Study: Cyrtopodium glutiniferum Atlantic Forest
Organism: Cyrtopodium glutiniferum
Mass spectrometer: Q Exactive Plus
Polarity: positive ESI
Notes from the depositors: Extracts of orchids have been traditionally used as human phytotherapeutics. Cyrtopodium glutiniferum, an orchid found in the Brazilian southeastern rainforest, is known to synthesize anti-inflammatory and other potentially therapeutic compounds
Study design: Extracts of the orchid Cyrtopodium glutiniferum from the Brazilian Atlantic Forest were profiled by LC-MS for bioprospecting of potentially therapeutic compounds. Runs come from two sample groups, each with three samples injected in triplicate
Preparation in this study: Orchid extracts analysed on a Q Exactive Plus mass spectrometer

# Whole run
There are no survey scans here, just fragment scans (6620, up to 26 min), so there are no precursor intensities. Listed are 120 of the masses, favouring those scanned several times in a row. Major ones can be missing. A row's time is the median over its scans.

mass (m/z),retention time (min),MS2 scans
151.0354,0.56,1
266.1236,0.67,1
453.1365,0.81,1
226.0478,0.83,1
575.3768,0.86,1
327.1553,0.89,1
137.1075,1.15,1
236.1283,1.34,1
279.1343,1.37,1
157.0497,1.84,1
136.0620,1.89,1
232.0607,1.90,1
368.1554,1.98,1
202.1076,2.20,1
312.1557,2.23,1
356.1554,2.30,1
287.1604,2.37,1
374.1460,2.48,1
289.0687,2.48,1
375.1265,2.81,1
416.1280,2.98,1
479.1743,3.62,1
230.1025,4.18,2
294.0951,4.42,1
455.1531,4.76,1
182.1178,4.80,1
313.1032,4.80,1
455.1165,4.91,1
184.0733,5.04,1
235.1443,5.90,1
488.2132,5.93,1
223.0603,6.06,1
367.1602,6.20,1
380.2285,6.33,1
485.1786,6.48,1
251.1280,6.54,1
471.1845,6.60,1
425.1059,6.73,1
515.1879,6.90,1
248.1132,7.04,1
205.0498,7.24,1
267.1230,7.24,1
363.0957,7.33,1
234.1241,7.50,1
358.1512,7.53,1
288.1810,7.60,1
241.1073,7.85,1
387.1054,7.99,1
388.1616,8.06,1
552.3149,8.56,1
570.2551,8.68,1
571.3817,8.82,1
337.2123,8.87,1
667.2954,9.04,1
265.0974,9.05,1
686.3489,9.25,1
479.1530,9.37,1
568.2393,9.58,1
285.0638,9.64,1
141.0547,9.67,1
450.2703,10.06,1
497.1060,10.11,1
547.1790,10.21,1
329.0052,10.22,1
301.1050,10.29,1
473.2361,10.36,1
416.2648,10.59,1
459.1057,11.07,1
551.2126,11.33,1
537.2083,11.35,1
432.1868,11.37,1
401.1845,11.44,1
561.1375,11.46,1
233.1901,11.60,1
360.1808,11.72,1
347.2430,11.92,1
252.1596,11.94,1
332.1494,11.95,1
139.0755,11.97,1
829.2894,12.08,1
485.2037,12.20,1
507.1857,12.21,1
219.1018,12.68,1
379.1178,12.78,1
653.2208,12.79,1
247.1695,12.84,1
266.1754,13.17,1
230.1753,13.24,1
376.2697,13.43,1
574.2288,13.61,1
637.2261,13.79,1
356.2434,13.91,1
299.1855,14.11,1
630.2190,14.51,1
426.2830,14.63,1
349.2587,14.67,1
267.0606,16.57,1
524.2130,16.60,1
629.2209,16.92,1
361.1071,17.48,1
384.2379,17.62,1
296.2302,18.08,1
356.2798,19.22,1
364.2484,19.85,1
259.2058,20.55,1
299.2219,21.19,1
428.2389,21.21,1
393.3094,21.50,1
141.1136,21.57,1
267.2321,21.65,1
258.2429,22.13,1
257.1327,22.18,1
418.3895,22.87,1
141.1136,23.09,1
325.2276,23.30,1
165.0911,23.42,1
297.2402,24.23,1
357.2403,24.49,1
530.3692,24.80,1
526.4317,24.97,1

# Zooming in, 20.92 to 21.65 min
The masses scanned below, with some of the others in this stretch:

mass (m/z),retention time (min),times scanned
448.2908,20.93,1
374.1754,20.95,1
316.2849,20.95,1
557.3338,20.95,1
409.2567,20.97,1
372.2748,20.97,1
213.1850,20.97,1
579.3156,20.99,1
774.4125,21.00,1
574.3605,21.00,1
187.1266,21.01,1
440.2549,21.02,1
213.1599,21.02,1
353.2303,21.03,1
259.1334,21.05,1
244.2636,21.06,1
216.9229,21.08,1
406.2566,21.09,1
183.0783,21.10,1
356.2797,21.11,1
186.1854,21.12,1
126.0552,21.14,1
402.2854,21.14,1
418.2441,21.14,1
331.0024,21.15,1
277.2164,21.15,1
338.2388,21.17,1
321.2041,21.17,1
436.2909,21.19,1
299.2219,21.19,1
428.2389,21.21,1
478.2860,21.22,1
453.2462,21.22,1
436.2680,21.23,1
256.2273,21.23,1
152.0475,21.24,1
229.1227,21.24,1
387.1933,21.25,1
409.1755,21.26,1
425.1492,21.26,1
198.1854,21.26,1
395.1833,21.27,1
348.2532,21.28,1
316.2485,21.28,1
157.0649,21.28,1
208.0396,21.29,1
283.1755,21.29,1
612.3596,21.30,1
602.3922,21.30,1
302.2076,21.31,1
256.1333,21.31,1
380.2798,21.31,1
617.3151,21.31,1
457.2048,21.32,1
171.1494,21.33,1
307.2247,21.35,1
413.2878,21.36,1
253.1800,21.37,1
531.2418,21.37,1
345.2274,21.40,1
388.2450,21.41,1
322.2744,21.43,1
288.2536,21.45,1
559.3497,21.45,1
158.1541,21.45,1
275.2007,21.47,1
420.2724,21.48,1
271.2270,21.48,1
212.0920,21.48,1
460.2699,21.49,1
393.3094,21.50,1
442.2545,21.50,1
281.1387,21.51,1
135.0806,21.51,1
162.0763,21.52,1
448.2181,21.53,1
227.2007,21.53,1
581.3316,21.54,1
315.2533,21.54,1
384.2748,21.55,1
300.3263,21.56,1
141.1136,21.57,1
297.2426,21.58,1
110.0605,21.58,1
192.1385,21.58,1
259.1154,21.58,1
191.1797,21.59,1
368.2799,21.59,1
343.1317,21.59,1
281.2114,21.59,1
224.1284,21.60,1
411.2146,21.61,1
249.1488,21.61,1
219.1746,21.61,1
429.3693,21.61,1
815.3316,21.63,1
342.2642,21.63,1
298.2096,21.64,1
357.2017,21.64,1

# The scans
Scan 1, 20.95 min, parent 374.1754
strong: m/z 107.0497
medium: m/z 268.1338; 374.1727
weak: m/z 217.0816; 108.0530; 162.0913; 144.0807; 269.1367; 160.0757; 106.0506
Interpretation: Best ion formula, uncertain: C24H24NO3+.
Peak formulas, by exact mass:
- 106.0506 C3H8NO3+
- 107.0497 C7H7O+
- 144.0807 C10H10N+
- 160.0757 C10H10NO+
- 162.0913 C10H12NO+
- 268.1338 C17H18NO2+
- 374.1727 C24H24NO3+ (precursor)

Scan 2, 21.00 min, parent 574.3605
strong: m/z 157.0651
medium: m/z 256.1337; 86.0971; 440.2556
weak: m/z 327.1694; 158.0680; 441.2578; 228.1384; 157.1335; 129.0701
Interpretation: [M+NH4]+ of C30H44N4O6; a weak lead is Turnagainolide B, CCC(C)C1NC(=O)C(C)NC(=O)C(C(C)C)NC(=O)CC(C=Cc2ccccc2)OC(=O)C(C(C)C)NC1=O or something close to it.
Peak formulas, by exact mass:
- 86.0971 C5H12N+
- 129.0701 C10H9+
- 157.0651 C11H9O+
- 157.1335 C8H17N2O+
- 228.1384 C15H18NO+
- 256.1337 C16H18NO2+
- 440.2556 C25H34N3O4+

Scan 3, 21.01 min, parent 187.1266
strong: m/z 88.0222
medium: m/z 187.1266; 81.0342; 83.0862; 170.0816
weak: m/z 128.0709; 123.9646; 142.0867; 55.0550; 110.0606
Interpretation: [M+H]+ of C9H18N2S; a weak lead is 3-cyclohexyl-1,1-dimethylthiourea, CN(C)C(=S)NC1CCCCC1 or something close to it.
Ranked candidates for C9H18N2S [M+H]+:
- 3-cyclohexyl-1,1-dimethylthiourea, CN(C)C(=S)NC1CCCCC1 (0.34)
- something else (0.66)
Peak formulas, by exact mass:
- 55.0550 C4H7+
- 83.0862 C6H11+
- 88.0222 C3H6NS+
- 187.1266 C9H19N2S+ (precursor)

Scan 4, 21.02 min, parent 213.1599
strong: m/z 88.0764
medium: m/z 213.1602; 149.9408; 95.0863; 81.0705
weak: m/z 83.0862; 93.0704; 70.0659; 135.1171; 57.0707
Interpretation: Composition C11H21N2O2+; not identified further.
Peak formulas, by exact mass:
- 57.0707 C4H9+
- 70.0659 C4H8N+
- 81.0705 C6H9+
- 83.0862 C6H11+
- 88.0764 C4H10NO+
- 93.0704 C7H9+
- 95.0863 C7H11+
- 135.1171 C10H15+
- 213.1602 C11H21N2O2+ (precursor)

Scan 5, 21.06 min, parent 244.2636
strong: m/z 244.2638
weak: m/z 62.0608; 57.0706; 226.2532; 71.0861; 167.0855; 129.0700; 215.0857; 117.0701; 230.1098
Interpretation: Likely formula C15H33NO ([M+H]+, ion C15H34NO+).

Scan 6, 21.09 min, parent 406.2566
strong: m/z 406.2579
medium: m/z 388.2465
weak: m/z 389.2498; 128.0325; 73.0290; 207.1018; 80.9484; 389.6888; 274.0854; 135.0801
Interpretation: Likely formula C21H37NO5 ([M+Na]+, ion C21H37NNaO5+).
Peak formulas, by exact mass:
- 73.0290 C3H5O2+
- 128.0325 C3H7NNaO3+
- 135.0801 C9H11O+
- 207.1018 C12H15O3+
- 388.2465 C21H35NNaO4+
- 406.2579 C21H37NNaO5+ (precursor)

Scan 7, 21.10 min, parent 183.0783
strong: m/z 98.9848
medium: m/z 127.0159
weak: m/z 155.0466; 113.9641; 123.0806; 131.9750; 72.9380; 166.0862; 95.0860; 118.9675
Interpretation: C6H15O4P, seen as [M+H]+; assigned to Triethyl phosphate, CCOP(=O)(OCC)OCC.
Ranked candidates for C6H15O4P [M+H]+:
- Triethyl phosphate, CCOP(=O)(OCC)OCC (0.92)
- something else (0.08)
Peak formulas, by exact mass:
- 98.9848 H4O4P+
- 127.0159 C2H8O4P+
- 155.0466 C4H12O4P+

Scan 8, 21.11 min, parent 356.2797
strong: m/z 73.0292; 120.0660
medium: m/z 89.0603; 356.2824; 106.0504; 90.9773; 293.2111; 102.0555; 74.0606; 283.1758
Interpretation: Likely the lipid FA 17:1 amide of serine (C20H37NO4, [M+H]+).
Peak formulas, by exact mass:
- 73.0292 C3H5O2+
- 74.0606 C3H8NO+
- 102.0555 C4H8NO2+
- 106.0504 C3H8NO3+
- 120.0660 C4H10NO3+
- 356.2824 C20H38NO4+ (precursor)

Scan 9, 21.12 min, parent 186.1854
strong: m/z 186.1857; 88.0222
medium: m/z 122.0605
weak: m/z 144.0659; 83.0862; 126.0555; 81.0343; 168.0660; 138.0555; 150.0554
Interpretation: Best ion formula, uncertain: C11H24NO+. This spectrum alone may not be enough to confirm it.

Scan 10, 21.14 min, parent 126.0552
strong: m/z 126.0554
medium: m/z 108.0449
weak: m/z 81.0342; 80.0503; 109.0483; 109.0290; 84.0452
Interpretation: Composition C6H8NO2+; not identified further.
Peak formulas, by exact mass:
- 80.0503 C5H6N+
- 81.0342 C5H5O+
- 108.0449 C6H6NO+
- 109.0290 C6H5O2+
- 126.0554 C6H8NO2+ (precursor)

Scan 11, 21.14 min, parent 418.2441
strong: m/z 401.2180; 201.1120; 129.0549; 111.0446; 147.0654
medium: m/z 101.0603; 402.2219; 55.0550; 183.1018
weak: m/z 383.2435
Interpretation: Composition C20H36NO8+; not identified further.
Peak formulas, by exact mass:
- 55.0550 C4H7+
- 101.0603 C5H9O2+
- 111.0446 C6H7O2+
- 129.0549 C6H9O3+
- 147.0654 C6H11O4+
- 183.1018 C10H15O3+
- 201.1120 C10H17O4+
- 401.2180 C20H33O8+

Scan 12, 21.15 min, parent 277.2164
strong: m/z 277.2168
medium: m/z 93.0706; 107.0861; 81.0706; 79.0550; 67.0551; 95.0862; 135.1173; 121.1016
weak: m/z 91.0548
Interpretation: Composition C18H29O2+; not identified further.
Peak formulas, by exact mass:
- 67.0551 C5H7+
- 79.0550 C6H7+
- 81.0706 C6H9+
- 91.0548 C7H7+
- 93.0706 C7H9+
- 95.0862 C7H11+
- 107.0861 C8H11+
- 121.1016 C9H13+
- 135.1173 C10H15+
- 277.2168 C18H29O2+ (precursor)

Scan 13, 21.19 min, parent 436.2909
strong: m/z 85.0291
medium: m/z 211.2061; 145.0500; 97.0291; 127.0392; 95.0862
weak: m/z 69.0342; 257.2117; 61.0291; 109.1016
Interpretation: Likely formula C21H38O8 ([M+NH4]+, ion C21H42NO8+).
Peak formulas, by exact mass:
- 61.0291 C2H5O2+
- 69.0342 C4H5O+
- 85.0291 C4H5O2+
- 95.0862 C7H11+
- 97.0291 C5H5O2+
- 109.1016 C8H13+
- 127.0392 C6H7O3+
- 145.0500 C6H9O4+
- 211.2061 C14H27O+
- 257.2117 C15H29O3+

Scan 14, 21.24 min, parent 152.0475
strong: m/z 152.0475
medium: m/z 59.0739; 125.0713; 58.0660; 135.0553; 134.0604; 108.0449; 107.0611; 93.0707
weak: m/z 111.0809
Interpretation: By mass alone: 108.0449 C6H6NO+.

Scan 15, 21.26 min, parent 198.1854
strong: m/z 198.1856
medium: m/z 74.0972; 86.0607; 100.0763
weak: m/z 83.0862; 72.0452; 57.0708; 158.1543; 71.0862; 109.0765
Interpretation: Composition C12H24NO+; not identified further.
Peak formulas, by exact mass:
- 57.0708 C4H9+
- 72.0452 C3H6NO+
- 74.0972 C4H12N+
- 83.0862 C6H11+
- 86.0607 C4H8NO+
- 100.0763 C5H10NO+
- 158.1543 C9H20NO+
- 198.1856 C12H24NO+ (precursor)

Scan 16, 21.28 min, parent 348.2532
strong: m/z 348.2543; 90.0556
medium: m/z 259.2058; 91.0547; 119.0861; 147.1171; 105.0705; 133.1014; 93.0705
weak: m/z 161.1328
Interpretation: Composition C21H34NO3+; not identified further. Likely class: Carboxylic acids and derivatives.
Peak formulas, by exact mass:
- 90.0556 C3H8NO2+
- 91.0547 C7H7+
- 93.0705 C7H9+
- 105.0705 C8H9+
- 119.0861 C9H11+
- 133.1014 C10H13+
- 147.1171 C11H15+
- 161.1328 C12H17+
- 259.2058 C18H27O+
- 348.2543 C21H34NO3+ (precursor)

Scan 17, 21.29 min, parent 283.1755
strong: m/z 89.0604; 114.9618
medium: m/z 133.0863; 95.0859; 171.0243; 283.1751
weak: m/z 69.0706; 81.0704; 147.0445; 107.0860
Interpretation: C12H26O7, seen as [M+H]+; assigned to Hexaethylene glycol, OCCOCCOCCOCCOCCOCCO.
Ranked candidates for C12H26O7 [M+H]+:
- Hexaethylene glycol, OCCOCCOCCOCCOCCOCCO (0.93)
- something else (0.07)
Peak formulas, by exact mass:
- 69.0706 C5H9+
- 81.0704 C6H9+
- 89.0604 C4H9O2+ from *CCOCCO
- 95.0859 C7H11+
- 107.0860 C8H11+
- 133.0863 C6H13O3+ from *CCOCCOCCO
- 283.1751 C12H27O7+ (precursor)

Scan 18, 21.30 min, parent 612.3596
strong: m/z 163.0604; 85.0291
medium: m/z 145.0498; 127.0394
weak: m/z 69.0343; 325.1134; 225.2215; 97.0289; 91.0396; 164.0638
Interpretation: Likely formula C28H50O13 ([M+NH4]+, ion C28H54NO13+).
Peak formulas, by exact mass:
- 69.0343 C4H5O+
- 85.0291 C4H5O2+
- 91.0396 C3H7O3+
- 97.0289 C5H5O2+
- 127.0394 C6H7O3+
- 145.0498 C6H9O4+
- 163.0604 C6H11O5+
- 225.2215 C15H29O+
- 325.1134 C12H21O10+

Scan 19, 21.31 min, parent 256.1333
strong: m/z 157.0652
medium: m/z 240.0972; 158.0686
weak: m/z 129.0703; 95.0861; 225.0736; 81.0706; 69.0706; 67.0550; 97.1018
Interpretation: Composition C16H18NO2+; not identified further.
Peak formulas, by exact mass:
- 67.0550 C5H7+
- 69.0706 C5H9+
- 81.0706 C6H9+
- 95.0861 C7H11+
- 97.1018 C7H13+
- 129.0703 C10H9+
- 157.0652 C11H9O+

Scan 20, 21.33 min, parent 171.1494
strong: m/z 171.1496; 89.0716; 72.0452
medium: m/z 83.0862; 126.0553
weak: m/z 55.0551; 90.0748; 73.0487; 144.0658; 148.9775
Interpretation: Likely formula C9H18N2O ([M+H]+, ion C9H19N2O+).
Ranked candidates for C9H18N2O [M+H]+:
- 3-Cyclohexyl-1,1-dimethylurea, CN(C)C(=O)NC1CCCCC1 (0.20)
- something else (0.80)
Peak formulas, by exact mass:
- 55.0551 C4H7+
- 72.0452 C3H6NO+
- 83.0862 C6H11+
- 89.0716 C3H9N2O+
- 171.1496 C9H19N2O+ (precursor)

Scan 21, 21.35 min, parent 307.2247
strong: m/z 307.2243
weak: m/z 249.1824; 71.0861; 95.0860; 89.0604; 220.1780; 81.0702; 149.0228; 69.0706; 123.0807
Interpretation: Best ion formula, uncertain: C17H32NaO3+. Another ion of the same compound would help confirm this.
Peak formulas, by exact mass:
- 69.0706 C5H9+
- 71.0861 C5H11+
- 81.0702 C6H9+
- 95.0860 C7H11+
- 123.0807 C8H11O+
- 307.2243 C17H32NaO3+ (precursor)

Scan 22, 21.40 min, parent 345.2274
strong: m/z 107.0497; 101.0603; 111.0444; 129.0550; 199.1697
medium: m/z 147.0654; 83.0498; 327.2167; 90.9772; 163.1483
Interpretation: Likely formula C18H32O6 ([M+H]+, ion C18H33O6+).
Ranked candidates for C18H32O6 [M+H]+:
- O=C(O)CCCCCCCCCCCOC(=O)CCCCC(=O)O (in silico) (0.19)
- something else (0.81)
Peak formulas, by exact mass:
- 83.0498 C5H7O+
- 101.0603 C5H9O2+
- 107.0497 C7H7O+
- 111.0444 C6H7O2+
- 129.0550 C6H9O3+
- 147.0654 C6H11O4+
- 163.1483 C12H19+
- 199.1697 C12H23O2+

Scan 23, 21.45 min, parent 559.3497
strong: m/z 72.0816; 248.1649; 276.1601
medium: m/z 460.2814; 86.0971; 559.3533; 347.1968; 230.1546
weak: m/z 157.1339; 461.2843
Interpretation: Likely formula C30H46N4O6 ([M+H]+, ion C30H47N4O6+).
Peak formulas, by exact mass:
- 72.0816 C4H10N+
- 86.0971 C5H12N+
- 157.1339 C8H17N2O+
- 230.1546 C15H20NO+
- 248.1649 C15H22NO2+
- 276.1601 C16H22NO3+
- 460.2814 C25H38N3O5+
- 559.3533 C30H47N4O6+ (precursor)

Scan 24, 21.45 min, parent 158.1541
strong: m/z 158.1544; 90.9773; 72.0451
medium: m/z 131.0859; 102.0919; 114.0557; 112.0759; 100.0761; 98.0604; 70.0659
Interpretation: Best ion formula, uncertain: C9H20NO+. This spectrum alone may not be enough to confirm it.

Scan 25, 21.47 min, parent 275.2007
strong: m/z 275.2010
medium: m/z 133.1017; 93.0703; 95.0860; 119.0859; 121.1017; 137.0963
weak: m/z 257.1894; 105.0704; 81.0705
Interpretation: Composition C18H27O2+; not identified further.
Peak formulas, by exact mass:
- 81.0705 C6H9+
- 93.0703 C7H9+
- 95.0860 C7H11+
- 105.0704 C8H9+
- 119.0859 C9H11+
- 121.1017 C9H13+
- 133.1017 C10H13+
- 137.0963 C9H13O+
- 275.2010 C18H27O2+ (precursor)

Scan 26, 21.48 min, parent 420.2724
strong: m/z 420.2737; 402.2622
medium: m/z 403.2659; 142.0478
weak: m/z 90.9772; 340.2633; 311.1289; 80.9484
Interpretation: Likely formula C22H39NO5 ([M+Na]+, ion C22H39NNaO5+).
Peak formulas, by exact mass:
- 142.0478 C4H9NNaO3+
- 402.2622 C22H37NNaO4+
- 420.2737 C22H39NNaO5+ (precursor)

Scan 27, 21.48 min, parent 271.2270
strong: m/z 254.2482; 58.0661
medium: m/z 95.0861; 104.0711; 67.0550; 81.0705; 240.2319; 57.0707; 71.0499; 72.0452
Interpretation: Best ion formula, uncertain: C16H31O3+.
Peak formulas, by exact mass:
- 57.0707 C4H9+
- 67.0550 C5H7+
- 71.0499 C4H7O+
- 81.0705 C6H9+
- 95.0861 C7H11+

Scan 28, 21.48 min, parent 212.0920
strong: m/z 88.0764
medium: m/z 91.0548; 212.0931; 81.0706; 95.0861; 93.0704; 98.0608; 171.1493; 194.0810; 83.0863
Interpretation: Composition C10H14NO4+; not identified further.
Peak formulas, by exact mass:
- 81.0706 C6H9+
- 83.0863 C6H11+
- 88.0764 C4H10NO+
- 91.0548 C7H7+
- 93.0704 C7H9+
- 95.0861 C7H11+
- 98.0608 C5H8NO+
- 194.0810 C10H12NO3+
- 212.0931 C10H14NO4+ (precursor)

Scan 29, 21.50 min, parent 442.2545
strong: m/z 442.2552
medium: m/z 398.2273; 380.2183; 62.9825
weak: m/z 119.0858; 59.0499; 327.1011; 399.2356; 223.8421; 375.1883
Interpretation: Comes out with scan 26, and the two masses fit one molecule, C22H39NO5, as [M+Na]+ there and [M+2Na-H]+ here. Without that clue: By mass alone: 119.0858 C9H11+.

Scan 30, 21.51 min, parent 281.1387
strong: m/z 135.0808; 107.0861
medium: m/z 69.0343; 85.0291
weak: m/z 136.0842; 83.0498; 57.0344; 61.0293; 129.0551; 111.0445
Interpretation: Composition C15H21O5+; not identified further.
Ranked candidates for C15H22O6 [M+H-H2O]+:
- Cc1ccc(C2OC(CO)C(O)C(C(O)CO)O2)cc1C (0.27)
- Cc1ccc(C2OCC(O)C(C(O)C(O)CO)O2)cc1C (0.09)
- Cc1ccc(C2OCC(O)C(C(O)C(O)CO)O2)c(C)c1 (0.07)
- something else (0.57)
Peak formulas, by exact mass:
- 57.0344 C3H5O+
- 61.0293 C2H5O2+
- 69.0343 C4H5O+
- 83.0498 C5H7O+
- 85.0291 C4H5O2+
- 107.0861 C8H11+
- 111.0445 C6H7O2+
- 129.0551 C6H9O3+
- 135.0808 C9H11O+

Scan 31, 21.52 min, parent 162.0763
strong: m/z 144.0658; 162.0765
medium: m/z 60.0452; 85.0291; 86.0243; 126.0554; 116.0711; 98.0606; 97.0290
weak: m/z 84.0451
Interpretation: Composition C6H12NO4+; not identified further.
Ranked candidates:
- 2-amino-3,4,5,6-tetrahydroxyhexanal, NC(C=O)C(O)C(O)C(O)CO as [M+H-H2O]+ (0.11)
- Glucosamine, NC1C(O)OC(CO)C(O)C1O as [M+H-H2O]+ (0.05)
- 3-amino-2,3-dideoxy-scyllo-inosose, NC1CC(=O)C(O)C(O)C1O as [M+H]+ (0.03)
- something else (0.81)
Peak formulas, by exact mass:
- 60.0452 C2H6NO+
- 84.0451 C4H6NO+
- 85.0291 C4H5O2+
- 86.0243 C3H4NO2+
- 97.0290 C5H5O2+
- 98.0606 C5H8NO+
- 116.0711 C5H10NO2+
- 126.0554 C6H8NO2+
- 144.0658 C6H10NO3+
- 162.0765 C6H12NO4+ (precursor)

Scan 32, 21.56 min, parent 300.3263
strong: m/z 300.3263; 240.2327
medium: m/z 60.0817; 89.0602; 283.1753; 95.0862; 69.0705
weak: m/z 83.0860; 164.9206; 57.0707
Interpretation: By mass alone: 95.0862 C7H11+, 89.0602 C4H9O2+, 83.0860 C6H11+, 69.0705 C5H9+. Often a marker: 89.0602 (polyethylene glycol unit); isomers are possible.

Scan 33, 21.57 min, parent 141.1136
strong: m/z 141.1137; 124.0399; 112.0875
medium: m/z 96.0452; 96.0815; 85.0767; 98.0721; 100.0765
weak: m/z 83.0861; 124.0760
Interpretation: Likely formula C6H12N4 ([M+H]+, ion C6H13N4+).

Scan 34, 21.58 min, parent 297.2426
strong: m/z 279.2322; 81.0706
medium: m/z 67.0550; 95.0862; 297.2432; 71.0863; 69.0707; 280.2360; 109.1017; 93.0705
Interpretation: Composition C18H33O3+; not identified further.
Peak formulas, by exact mass:
- 67.0550 C5H7+
- 69.0707 C5H9+
- 71.0863 C5H11+
- 81.0706 C6H9+
- 93.0705 C7H9+
- 95.0862 C7H11+
- 109.1017 C8H13+
- 279.2322 C18H31O2+
- 297.2432 C18H33O3+ (precursor)

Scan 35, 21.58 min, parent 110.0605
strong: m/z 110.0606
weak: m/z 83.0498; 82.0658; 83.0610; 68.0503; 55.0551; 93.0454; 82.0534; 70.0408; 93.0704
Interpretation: Composition C6H8NO+; not identified further.
Peak formulas, by exact mass:
- 55.0551 C4H7+
- 68.0503 C4H6N+
- 82.0658 C5H8N+
- 83.0498 C5H7O+
- 110.0606 C6H8NO+ (precursor)

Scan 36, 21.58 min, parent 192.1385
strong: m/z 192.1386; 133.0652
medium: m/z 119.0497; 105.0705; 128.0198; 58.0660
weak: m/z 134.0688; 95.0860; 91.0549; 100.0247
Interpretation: Composition C12H18NO+; not identified further.
Peak formulas, by exact mass:
- 58.0660 C3H8N+
- 91.0549 C7H7+
- 95.0860 C7H11+
- 105.0705 C8H9+
- 119.0497 C8H7O+
- 133.0652 C9H9O+
- 192.1386 C12H18NO+ (precursor)

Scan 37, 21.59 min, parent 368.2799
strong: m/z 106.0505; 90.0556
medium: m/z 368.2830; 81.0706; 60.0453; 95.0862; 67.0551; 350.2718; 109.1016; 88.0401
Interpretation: Tentative: FA 18:2 amide of serine (C21H37NO4, [M+H]+). The chain is known only by its carbons and double bonds.
Peak formulas, by exact mass:
- 60.0453 C2H6NO+
- 67.0551 C5H7+
- 81.0706 C6H9+
- 88.0401 C3H6NO2+
- 95.0862 C7H11+
- 106.0505 C3H8NO3+
- 109.1016 C8H13+
- 368.2830 C21H38NO4+ (precursor)

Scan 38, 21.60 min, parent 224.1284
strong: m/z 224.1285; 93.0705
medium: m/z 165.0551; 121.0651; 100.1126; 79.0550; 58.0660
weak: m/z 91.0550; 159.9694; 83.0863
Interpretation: Composition C12H18NO3+; not identified further.
Peak formulas, by exact mass:
- 58.0660 C3H8N+
- 79.0550 C6H7+
- 83.0863 C6H11+
- 91.0550 C7H7+
- 93.0705 C7H9+
- 100.1126 C6H14N+
- 121.0651 C8H9O+
- 165.0551 C9H9O3+
- 224.1285 C12H18NO3+ (precursor)

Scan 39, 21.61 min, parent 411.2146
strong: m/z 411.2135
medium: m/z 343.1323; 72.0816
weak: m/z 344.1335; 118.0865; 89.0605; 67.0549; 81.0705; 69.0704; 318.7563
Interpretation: By mass alone: 118.0865 C5H12NO2+, 89.0605 C4H9O2+, 81.0705 C6H9+, 69.0704 C5H9+, 67.0549 C5H7+. Often a marker: 89.0605 (polyethylene glycol unit); isomers are possible.

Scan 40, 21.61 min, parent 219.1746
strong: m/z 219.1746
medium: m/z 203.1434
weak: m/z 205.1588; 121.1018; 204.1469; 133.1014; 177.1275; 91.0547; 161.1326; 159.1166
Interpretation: Composition C15H23O+; not identified further.
Ranked candidates for C15H24O2 [M+H-H2O]+:
- 3,5-Di-tert-butyl-4-hydroxybenzyl alcohol, CC(C)(C)c1cc(CO)cc(C(C)(C)C)c1O (0.27)
- 2,6-di-tert-butyl-4-methoxyphenol, COc1cc(C(C)(C)C)c(O)c(C(C)(C)C)c1 (0.16)
- 2,5-Di-tert-butyl-4-methoxyphenol, COc1cc(C(C)(C)C)c(O)cc1C(C)(C)C (0.07)
- something else (0.50)
Peak formulas, by exact mass:
- 91.0547 C7H7+
- 121.1018 C9H13+
- 133.1014 C10H13+
- 159.1166 C12H15+
- 161.1326 C12H17+
- 177.1275 C12H17O+
- 203.1434 C14H19O+
- 205.1588 C14H21O+
- 219.1746 C15H23O+ (precursor)

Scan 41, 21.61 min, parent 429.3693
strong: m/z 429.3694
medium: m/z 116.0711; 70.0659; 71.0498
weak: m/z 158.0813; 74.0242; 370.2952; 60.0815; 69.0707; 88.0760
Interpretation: Best ion formula, uncertain: C24H49N2O4+.
Peak formulas, by exact mass:
- 60.0815 C3H10N+
- 69.0707 C5H9+
- 70.0659 C4H8N+
- 71.0498 C4H7O+
- 74.0242 C2H4NO2+
- 88.0760 C4H10NO+
- 116.0711 C5H10NO2+
- 158.0813 C7H12NO3+
- 429.3694 C24H49N2O4+ (precursor)

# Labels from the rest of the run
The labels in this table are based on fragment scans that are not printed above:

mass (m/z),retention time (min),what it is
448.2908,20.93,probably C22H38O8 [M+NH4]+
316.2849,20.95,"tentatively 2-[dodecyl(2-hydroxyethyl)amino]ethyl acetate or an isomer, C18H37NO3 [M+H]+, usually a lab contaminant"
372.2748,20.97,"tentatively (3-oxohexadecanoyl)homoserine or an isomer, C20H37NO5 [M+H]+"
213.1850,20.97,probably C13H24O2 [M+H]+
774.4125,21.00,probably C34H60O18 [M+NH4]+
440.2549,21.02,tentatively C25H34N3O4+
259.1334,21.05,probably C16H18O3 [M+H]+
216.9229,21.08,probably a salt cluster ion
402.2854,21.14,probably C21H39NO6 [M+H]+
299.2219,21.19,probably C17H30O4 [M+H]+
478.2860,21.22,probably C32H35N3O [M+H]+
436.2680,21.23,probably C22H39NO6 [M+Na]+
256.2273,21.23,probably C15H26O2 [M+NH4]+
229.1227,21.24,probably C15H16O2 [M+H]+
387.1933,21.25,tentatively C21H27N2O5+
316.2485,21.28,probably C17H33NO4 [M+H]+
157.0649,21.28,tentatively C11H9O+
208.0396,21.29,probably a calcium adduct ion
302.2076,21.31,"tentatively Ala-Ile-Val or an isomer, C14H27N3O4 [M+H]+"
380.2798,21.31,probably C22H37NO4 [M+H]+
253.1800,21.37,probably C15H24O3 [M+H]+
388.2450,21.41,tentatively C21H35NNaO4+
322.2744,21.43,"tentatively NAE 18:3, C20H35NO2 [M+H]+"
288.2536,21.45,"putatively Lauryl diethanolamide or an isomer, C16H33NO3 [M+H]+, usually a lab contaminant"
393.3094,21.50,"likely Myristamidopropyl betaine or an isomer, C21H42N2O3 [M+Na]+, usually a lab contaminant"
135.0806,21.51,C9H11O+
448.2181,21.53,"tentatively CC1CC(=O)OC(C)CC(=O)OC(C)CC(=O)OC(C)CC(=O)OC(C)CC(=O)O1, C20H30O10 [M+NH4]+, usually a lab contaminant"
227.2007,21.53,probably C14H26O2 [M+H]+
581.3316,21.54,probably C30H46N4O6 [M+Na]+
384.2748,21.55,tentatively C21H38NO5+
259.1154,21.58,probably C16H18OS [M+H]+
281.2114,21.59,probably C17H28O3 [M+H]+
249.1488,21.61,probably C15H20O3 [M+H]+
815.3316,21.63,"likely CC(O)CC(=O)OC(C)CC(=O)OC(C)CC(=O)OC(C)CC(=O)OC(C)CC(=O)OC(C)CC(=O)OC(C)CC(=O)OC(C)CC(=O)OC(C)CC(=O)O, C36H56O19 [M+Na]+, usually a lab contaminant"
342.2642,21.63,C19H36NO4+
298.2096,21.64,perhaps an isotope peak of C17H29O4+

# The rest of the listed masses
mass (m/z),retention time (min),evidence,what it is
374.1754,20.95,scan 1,tentatively C24H24NO3+
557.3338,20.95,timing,probably [M+H]+ of the molecule that gives 574.3605 (tentatively Turnagainolide B or an isomer)
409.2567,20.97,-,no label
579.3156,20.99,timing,probably [M+Na]+ of the molecule that gives 574.3605 (tentatively Turnagainolide B or an isomer)
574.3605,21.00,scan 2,"tentatively Turnagainolide B or an isomer, C30H44N4O6 [M+NH4]+"
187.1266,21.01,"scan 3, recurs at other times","tentatively 3-cyclohexyl-1,1-dimethylthiourea or an isomer, C9H18N2S [M+H]+ (perhaps background, or a peak's tail)"
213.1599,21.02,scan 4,C11H21N2O2+
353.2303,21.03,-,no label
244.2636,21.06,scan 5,probably C15H33NO [M+H]+
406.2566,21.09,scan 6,probably C21H37NO5 [M+Na]+
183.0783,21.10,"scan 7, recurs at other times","Triethyl phosphate, C6H15O4P [M+H]+, usually a lab contaminant (perhaps background, or a peak's tail)"
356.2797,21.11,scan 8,"likely FA 17:1 amide of serine, C20H37NO4 [M+H]+"
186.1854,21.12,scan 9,tentatively C11H24NO+
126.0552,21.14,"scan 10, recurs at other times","C6H8NO2+ (perhaps background, or a peak's tail)"
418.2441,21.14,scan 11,C20H36NO8+
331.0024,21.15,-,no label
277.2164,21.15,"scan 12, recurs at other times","C18H29O2+ (perhaps background, or a peak's tail)"
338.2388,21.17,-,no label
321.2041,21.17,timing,probably [M+Na]+ of the molecule that gives 299.2219 (C17H30O4)
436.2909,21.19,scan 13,probably C21H38O8 [M+NH4]+
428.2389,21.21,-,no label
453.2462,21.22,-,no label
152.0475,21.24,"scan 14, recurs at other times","no label (perhaps background, or a peak's tail)"
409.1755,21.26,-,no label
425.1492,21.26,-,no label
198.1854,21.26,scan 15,C12H24NO+
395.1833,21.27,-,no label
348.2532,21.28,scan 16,C21H34NO3+
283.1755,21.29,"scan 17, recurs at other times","Hexaethylene glycol, C12H26O7 [M+H]+, usually a lab contaminant (perhaps background, or a peak's tail)"
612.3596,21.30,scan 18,probably C28H50O13 [M+NH4]+
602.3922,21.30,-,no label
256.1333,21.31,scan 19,C16H18NO2+
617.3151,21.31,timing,probably [M+Na]+ of the molecule that gives 612.3596 (C28H50O13)
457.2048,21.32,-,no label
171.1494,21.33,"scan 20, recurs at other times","probably C9H18N2O [M+H]+ (perhaps background, or a peak's tail)"
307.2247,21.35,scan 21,tentatively C17H32NaO3+
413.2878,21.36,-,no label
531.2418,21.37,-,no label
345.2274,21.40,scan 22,probably C18H32O6 [M+H]+
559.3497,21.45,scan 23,probably C30H46N4O6 [M+H]+
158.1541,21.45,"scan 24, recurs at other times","tentatively C9H20NO+ (perhaps background, or a peak's tail)"
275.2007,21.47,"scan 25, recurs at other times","C18H27O2+ (perhaps background, or a peak's tail)"
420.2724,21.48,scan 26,probably C22H39NO5 [M+Na]+
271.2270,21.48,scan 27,tentatively C16H31O3+
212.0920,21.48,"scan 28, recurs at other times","C10H14NO4+ (perhaps background, or a peak's tail)"
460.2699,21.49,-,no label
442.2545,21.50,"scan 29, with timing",probably [M+2Na-H]+ of the molecule that gives 420.2724 (C22H39NO5)
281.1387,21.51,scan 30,C15H21O5+
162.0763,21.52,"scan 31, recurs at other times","C6H12NO4+ (perhaps background, or a peak's tail)"
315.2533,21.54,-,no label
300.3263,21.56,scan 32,no label
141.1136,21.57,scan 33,probably C6H12N4 [M+H]+
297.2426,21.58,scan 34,C18H33O3+
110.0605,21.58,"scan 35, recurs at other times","C6H8NO+ (perhaps background, or a peak's tail)"
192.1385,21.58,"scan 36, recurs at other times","C12H18NO+ (perhaps background, or a peak's tail)"
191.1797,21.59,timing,probably [M+H-2H2O]+ of the molecule that gives 227.2007 (C14H26O2)
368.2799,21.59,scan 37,"tentatively FA 18:2 amide of serine or an isomer, C21H37NO4 [M+H]+"
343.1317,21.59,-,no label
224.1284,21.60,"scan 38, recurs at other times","C12H18NO3+ (perhaps background, or a peak's tail)"
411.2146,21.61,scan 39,no label
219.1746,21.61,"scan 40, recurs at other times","C15H23O+ (perhaps background, or a peak's tail)"
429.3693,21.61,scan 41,tentatively C24H49N2O4+
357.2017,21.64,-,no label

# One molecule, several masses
- At 21.00 min, 3 masses probably come from one molecule, tentatively Turnagainolide B or an isomer (C30H44N4O6): 574.3605 [M+NH4]+, 557.3338 [M+H]+ and 579.3156 [M+Na]+.
- At 21.19 min, 2 masses probably come from one molecule, C17H30O4: 299.2219 [M+H]+ and 321.2041 [M+Na]+.
- At 21.30 min, 2 masses probably come from one molecule, C28H50O13: 612.3596 [M+NH4]+ and 617.3151 [M+Na]+.
- At 21.48 min, 2 masses probably come from one molecule, C22H39NO5: 420.2724 [M+Na]+ and 442.2545 [M+2Na-H]+.
- At 21.53 min, 2 masses probably come from one molecule, C14H26O2: 227.2007 [M+H]+ and 191.1797 [M+H-2H2O]+.